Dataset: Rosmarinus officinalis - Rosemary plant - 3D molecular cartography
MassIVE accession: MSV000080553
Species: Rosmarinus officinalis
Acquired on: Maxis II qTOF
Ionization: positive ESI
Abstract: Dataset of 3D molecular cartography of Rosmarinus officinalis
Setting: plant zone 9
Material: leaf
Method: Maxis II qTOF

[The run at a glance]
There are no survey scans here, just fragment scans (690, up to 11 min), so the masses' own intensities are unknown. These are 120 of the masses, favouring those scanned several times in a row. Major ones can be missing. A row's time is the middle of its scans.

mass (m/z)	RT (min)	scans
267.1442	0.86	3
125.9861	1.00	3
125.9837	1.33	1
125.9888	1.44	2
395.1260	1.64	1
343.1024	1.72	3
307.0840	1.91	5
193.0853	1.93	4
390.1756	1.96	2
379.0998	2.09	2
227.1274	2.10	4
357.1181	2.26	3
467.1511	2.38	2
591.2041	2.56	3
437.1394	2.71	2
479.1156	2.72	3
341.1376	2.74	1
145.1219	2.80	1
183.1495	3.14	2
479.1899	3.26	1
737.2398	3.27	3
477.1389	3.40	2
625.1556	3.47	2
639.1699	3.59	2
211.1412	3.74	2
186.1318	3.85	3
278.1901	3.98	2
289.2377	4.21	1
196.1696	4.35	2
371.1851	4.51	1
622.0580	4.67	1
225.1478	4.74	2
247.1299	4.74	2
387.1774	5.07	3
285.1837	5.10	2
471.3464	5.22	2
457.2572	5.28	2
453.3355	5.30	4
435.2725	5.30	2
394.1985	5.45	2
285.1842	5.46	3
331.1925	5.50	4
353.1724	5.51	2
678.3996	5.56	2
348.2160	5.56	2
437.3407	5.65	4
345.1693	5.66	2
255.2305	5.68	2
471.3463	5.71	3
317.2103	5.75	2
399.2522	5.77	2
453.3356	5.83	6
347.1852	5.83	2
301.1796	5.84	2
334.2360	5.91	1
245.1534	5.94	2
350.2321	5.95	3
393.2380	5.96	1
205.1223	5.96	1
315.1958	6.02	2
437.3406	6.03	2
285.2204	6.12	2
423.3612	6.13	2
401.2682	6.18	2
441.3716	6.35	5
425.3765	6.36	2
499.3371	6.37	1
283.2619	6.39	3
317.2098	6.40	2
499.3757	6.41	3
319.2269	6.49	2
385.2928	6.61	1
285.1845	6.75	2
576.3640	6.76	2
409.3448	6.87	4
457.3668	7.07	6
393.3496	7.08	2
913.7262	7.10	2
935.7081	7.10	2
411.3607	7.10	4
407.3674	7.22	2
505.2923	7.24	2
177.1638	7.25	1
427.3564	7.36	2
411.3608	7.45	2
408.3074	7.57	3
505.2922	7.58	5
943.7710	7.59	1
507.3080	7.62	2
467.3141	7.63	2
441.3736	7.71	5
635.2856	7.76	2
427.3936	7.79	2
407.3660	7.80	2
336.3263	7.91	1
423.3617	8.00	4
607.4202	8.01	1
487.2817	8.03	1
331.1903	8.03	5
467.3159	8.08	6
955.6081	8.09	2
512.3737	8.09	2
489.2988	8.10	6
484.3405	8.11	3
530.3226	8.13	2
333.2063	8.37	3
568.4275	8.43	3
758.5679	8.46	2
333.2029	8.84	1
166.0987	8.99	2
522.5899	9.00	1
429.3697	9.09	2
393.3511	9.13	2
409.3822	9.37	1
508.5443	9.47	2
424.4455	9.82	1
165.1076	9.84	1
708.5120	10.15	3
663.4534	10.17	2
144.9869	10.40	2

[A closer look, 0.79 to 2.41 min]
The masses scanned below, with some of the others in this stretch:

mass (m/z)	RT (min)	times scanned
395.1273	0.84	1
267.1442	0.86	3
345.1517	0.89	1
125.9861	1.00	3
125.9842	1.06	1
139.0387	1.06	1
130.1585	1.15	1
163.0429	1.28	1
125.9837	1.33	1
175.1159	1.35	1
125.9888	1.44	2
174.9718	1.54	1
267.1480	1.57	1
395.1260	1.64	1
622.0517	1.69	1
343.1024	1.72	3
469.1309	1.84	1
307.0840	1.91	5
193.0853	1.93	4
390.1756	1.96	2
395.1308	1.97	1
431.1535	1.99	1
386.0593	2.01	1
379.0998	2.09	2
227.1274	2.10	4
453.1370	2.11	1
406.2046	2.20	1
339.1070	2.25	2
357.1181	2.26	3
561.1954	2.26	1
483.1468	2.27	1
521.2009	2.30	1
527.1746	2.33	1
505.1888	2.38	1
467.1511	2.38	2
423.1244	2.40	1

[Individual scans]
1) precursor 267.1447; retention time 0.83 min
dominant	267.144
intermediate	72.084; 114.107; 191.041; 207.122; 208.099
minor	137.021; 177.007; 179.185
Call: The ion is C12H19N4O3+. This scan alone may not settle the call.

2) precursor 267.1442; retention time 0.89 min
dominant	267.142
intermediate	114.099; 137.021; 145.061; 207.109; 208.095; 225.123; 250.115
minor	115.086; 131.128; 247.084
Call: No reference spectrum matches. Formula: undetermined. Small ions: 131.128 C5H15N4+, 115.086 C5H11N2O+.

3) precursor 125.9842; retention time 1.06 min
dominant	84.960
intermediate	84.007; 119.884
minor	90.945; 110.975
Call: Likely inorganic or metal-containing ion.

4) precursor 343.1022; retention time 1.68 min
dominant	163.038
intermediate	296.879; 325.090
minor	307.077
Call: Tentatively Caffeic acid hexoside, O=C(C=Cc1ccc(O)c(O)c1)OC1OC(CO)C(O)C(O)C1O or a related isomer (C15H18O9, [M+H]+).
Peak formulas, by exact mass: 163.038 C9H7O3+ | 325.090 C15H17O8+ loss of H2O
Structure candidates for C15H18O9 [M+H]+, most likely first: Caffeic acid hexoside, O=C(C=Cc1ccc(O)c(O)c1)OC1OC(CO)C(O)C(O)C1O (0.34) | not listed (0.66)

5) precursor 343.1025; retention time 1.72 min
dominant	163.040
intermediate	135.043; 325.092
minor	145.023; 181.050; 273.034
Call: The ion is C15H19O9+. This scan alone may not settle the call.

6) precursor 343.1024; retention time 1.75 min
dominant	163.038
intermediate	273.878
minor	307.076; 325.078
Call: Ion C15H19O9+, likely [M+H]+ of C15H18O9; structure open. This scan alone may not settle the call.
Peak formulas, by exact mass: 163.038 C9H7O3+
Structure candidates for C15H18O9 [M+H]+, most likely first: Caffeic acid hexoside, O=C(C=Cc1ccc(O)c(O)c1)OC1OC(CO)C(O)C(O)C1O (0.31) | not listed (0.69)

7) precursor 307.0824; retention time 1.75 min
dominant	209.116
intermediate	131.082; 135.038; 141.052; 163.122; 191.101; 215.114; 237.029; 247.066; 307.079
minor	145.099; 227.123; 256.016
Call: Tentative composition C12H19O7S+. This scan alone may not settle the call.

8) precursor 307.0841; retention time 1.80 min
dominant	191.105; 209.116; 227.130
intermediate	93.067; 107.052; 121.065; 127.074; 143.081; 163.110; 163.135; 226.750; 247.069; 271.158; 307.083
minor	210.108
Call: The ion is C12H19O7S+. This scan alone may not settle the call.

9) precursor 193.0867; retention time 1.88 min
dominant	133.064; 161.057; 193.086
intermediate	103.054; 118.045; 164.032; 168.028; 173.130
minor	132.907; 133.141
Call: Tentative composition C11H13O3+.

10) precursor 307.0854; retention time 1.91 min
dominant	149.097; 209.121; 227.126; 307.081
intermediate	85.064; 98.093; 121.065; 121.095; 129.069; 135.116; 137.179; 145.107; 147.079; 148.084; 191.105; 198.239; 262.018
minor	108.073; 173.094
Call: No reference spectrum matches. Formula: undetermined. Small ions: 149.097 C10H13O+, 129.069 C10H9+.

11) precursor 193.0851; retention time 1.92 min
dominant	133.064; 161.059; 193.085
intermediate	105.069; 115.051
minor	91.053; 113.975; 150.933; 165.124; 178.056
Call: The ion is C11H13O3+.
Peak formulas, by exact mass: 105.069 C8H9+ loss of C3H4O3 | 133.064 C9H9O+ loss of C2H4O2 | 161.059 C10H9O2+ loss of CH4O | 193.085 C11H13O3+ precursor

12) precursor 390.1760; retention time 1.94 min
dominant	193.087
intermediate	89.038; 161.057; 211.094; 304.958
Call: The ion is C17H28NO9+. This scan alone may not settle the call.

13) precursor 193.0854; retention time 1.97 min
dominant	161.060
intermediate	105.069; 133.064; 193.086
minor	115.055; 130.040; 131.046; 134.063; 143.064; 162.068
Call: The ion is C11H13O3+.
Peak formulas, by exact mass: 105.069 C8H9+ loss of C3H4O3 | 133.064 C9H9O+ loss of C2H4O2 | 161.060 C10H9O2+ loss of CH4O | 193.086 C11H13O3+ precursor

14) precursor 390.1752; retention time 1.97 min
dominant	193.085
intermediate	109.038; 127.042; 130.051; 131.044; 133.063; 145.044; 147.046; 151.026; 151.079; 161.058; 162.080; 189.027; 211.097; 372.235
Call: Tentatively Syringin, COc1cc(C=CCO)cc(OC)c1OC1OC(CO)C(O)C(O)C1O or a related isomer (C17H24O9, [M+NH4]+).
Peak formulas, by exact mass: 151.026 C7H5NO3+• | 189.027 C6H7NO6+• | 193.085 C11H13O3+ | 211.097 C11H15O4+
Structure candidates for C17H24O9 [M+NH4]+, most likely first: Syringin, COc1cc(C=CCO)cc(OC)c1OC1OC(CO)C(O)C(O)C1O (0.33) | COc1cc(C=CCO)c(OC)c(OC2OC(CO)C(O)C(O)C2O)c1 (0.04) | COc1cc(C=CCO)cc(CO)c1OC1OC(CO)C(O)C(O)C1O (0.03) | C=CC(O)c1cc(OC)c(OC2OC(CO)C(O)C(O)C2O)c(OC)c1 (0.03) | not listed (0.57)

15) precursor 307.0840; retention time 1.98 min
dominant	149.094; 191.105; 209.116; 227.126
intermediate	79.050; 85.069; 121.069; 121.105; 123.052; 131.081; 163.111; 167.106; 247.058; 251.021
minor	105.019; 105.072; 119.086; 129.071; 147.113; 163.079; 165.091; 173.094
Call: The ion is C12H19O7S+. This scan alone may not settle the call. Some main peaks are unassigned, so the spectrum may be mixed.

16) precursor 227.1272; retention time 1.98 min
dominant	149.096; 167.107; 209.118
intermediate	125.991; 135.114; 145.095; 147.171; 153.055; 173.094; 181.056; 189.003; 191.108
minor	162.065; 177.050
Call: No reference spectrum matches. Formula: undetermined. Neutral losses: SO3 to 147.171. Small ions: 167.107 C10H15O2+, 149.096 C10H13O+.

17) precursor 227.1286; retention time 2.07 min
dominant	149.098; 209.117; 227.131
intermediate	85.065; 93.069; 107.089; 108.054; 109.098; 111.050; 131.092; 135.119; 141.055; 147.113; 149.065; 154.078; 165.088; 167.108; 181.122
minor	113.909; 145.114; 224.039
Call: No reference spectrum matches. Formula: undetermined. Neutral losses: H2O to 209.117, CH2O2 to 181.122, C2H4O2 to 167.108. Small ions: 141.055 C7H9O3+, 93.069 C7H9+.

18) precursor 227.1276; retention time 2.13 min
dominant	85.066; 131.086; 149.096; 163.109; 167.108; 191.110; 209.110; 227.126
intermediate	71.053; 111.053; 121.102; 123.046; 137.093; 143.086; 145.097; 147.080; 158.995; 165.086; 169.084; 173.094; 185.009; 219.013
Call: Ion C12H19O4+, likely [M+H]+ of C12H18O4; structure open. Some main peaks are unassigned, so the spectrum may be mixed.

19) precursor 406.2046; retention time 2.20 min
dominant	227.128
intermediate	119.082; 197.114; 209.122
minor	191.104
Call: Ion C18H32NO9+, likely [M+NH4]+ of C18H28O9; structure open. This scan alone may not settle the call.
Peak formulas, by exact mass: 227.128 C12H19O4+
Structure candidates for C18H28O9 [M+NH4]+, most likely first: 12:4+3O fatty acyl hexoside, O=C(O)CC1CCC(=O)C1CC=CCCOC1OC(CO)C(O)C(O)C1O (0.14) | not listed (0.86)

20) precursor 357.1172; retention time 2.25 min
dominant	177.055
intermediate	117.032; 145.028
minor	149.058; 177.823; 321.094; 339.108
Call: Ion C16H21O9+, likely [M+H]+ of C16H20O9; structure open. Class: Cinnamic acids and derivatives.
Peak formulas, by exact mass: 145.028 C9H5O2+ | 177.055 C10H9O3+ | 339.108 C16H19O8+ loss of H2O
Structure candidates for C16H20O9 [M+H]+, most likely first: Feruloyl Hexoside, COc1cc(C=CC(=O)OC2OC(CO)C(O)C(O)C2O)ccc1O (0.20) | HY-N2723, COc1cc(C=CC(=O)OCC2OC(O)C(O)C(O)C2O)ccc1O (0.08) | not listed (0.72)

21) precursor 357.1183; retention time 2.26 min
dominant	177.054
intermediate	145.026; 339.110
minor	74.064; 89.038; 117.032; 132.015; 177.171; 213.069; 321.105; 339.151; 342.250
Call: Tentative composition C16H21O9+. This scan alone may not settle the call.
Peak formulas, by exact mass: 177.054 C10H9O3+
Structure candidates, most likely first: Feruloyl Hexoside, COc1cc(C=CC(=O)OC2OC(CO)C(O)C(O)C2O)ccc1O as [M+H]+ (0.11) | Swertiamarin, C=CC1C(OC2OC(CO)C(O)C(O)C2O)OC=C2C(=O)OCCC21O as [M+H-H2O]+ (0.04) | not listed (0.85)

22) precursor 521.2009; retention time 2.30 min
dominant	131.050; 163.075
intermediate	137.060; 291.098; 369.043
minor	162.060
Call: The ion is C26H33O11+.
Peak formulas, by exact mass: 131.050 C9H7O+ | 137.060 C8H9O2+ | 163.075 C10H11O2+ | 369.043 C15H13O11+

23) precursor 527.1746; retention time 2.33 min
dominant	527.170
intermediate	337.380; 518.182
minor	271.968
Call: Tentative composition C22H32NaO13+. Another ion of the same compound would help confirm this.

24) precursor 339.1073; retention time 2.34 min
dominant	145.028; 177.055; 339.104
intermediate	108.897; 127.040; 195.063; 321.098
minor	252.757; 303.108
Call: Appears at about the same time as scan 20, and together they fit one molecule, C16H20O9, as [M+H]+ there and [M+H-H2O]+ here. So this ion is probably C16H19O8+.
Peak formulas, by exact mass: 145.028 C9H5O2+ | 177.055 C10H9O3+ | 321.098 C16H17O7+ loss of H2O | 339.104 C16H19O8+ precursor

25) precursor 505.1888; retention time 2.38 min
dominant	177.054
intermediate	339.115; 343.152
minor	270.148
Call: Tentative composition C22H33O13+. This scan alone may not settle the call.
Peak formulas, by exact mass: 177.054 C10H9O3+ | 343.152 C20H23O5+
Structure candidates for C22H32O13 [M+H]+, most likely first: COc1cc(C=CC(=O)OCC2OC(OCC(O)C(O)C(O)C(C)O)C(O)C(O)C2O)ccc1O (in silico) (0.12) | not listed (0.88)

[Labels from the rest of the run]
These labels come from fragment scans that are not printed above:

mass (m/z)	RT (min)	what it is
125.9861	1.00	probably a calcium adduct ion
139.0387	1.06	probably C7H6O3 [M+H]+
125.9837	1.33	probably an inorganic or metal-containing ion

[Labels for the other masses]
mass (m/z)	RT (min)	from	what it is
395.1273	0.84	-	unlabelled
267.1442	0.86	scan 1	probably C12H19N4O3+
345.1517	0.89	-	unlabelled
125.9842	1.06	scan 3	probably an inorganic or metal-containing ion
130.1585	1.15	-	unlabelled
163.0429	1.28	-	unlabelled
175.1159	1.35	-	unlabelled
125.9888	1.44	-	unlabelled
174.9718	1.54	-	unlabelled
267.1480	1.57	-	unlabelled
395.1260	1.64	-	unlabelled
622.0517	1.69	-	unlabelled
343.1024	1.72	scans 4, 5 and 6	tentatively Caffeic acid hexoside or an isomer, C15H18O9 [M+H]+
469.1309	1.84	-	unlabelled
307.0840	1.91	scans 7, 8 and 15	tentatively C12H19O7S+
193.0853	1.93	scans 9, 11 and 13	tentatively C11H13O3+
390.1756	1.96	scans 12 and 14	tentatively Syringin or an isomer, C17H24O9 [M+NH4]+
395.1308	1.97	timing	probably [M+Na]+ of the molecule that gives 390.1756 (tentatively Syringin or an isomer)
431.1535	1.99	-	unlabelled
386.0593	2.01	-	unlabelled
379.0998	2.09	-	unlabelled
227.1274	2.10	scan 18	probably C12H18O4 [M+H]+ (the spectrum may be mixed)
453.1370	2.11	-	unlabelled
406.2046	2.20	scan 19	probably C18H28O9 [M+NH4]+
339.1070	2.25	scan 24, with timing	probably [M+H-H2O]+ of the molecule that gives 357.1181 (C16H20O9)
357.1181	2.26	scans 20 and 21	probably C16H20O9 [M+H]+
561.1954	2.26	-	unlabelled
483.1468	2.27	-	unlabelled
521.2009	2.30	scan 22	C26H33O11+
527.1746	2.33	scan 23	tentatively C22H32NaO13+
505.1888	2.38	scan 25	tentatively C22H33O13+
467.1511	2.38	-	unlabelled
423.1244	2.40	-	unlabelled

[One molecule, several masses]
- At 1.96 min, 2 masses probably come from one molecule, tentatively Syringin or an isomer (C17H24O9): 390.1756 [M+NH4]+ and 395.1308 [M+Na]+.
- At 2.26 min, 2 masses probably come from one molecule, C16H20O9: 357.1181 [M+H]+ and 339.1070 [M+H-H2O]+.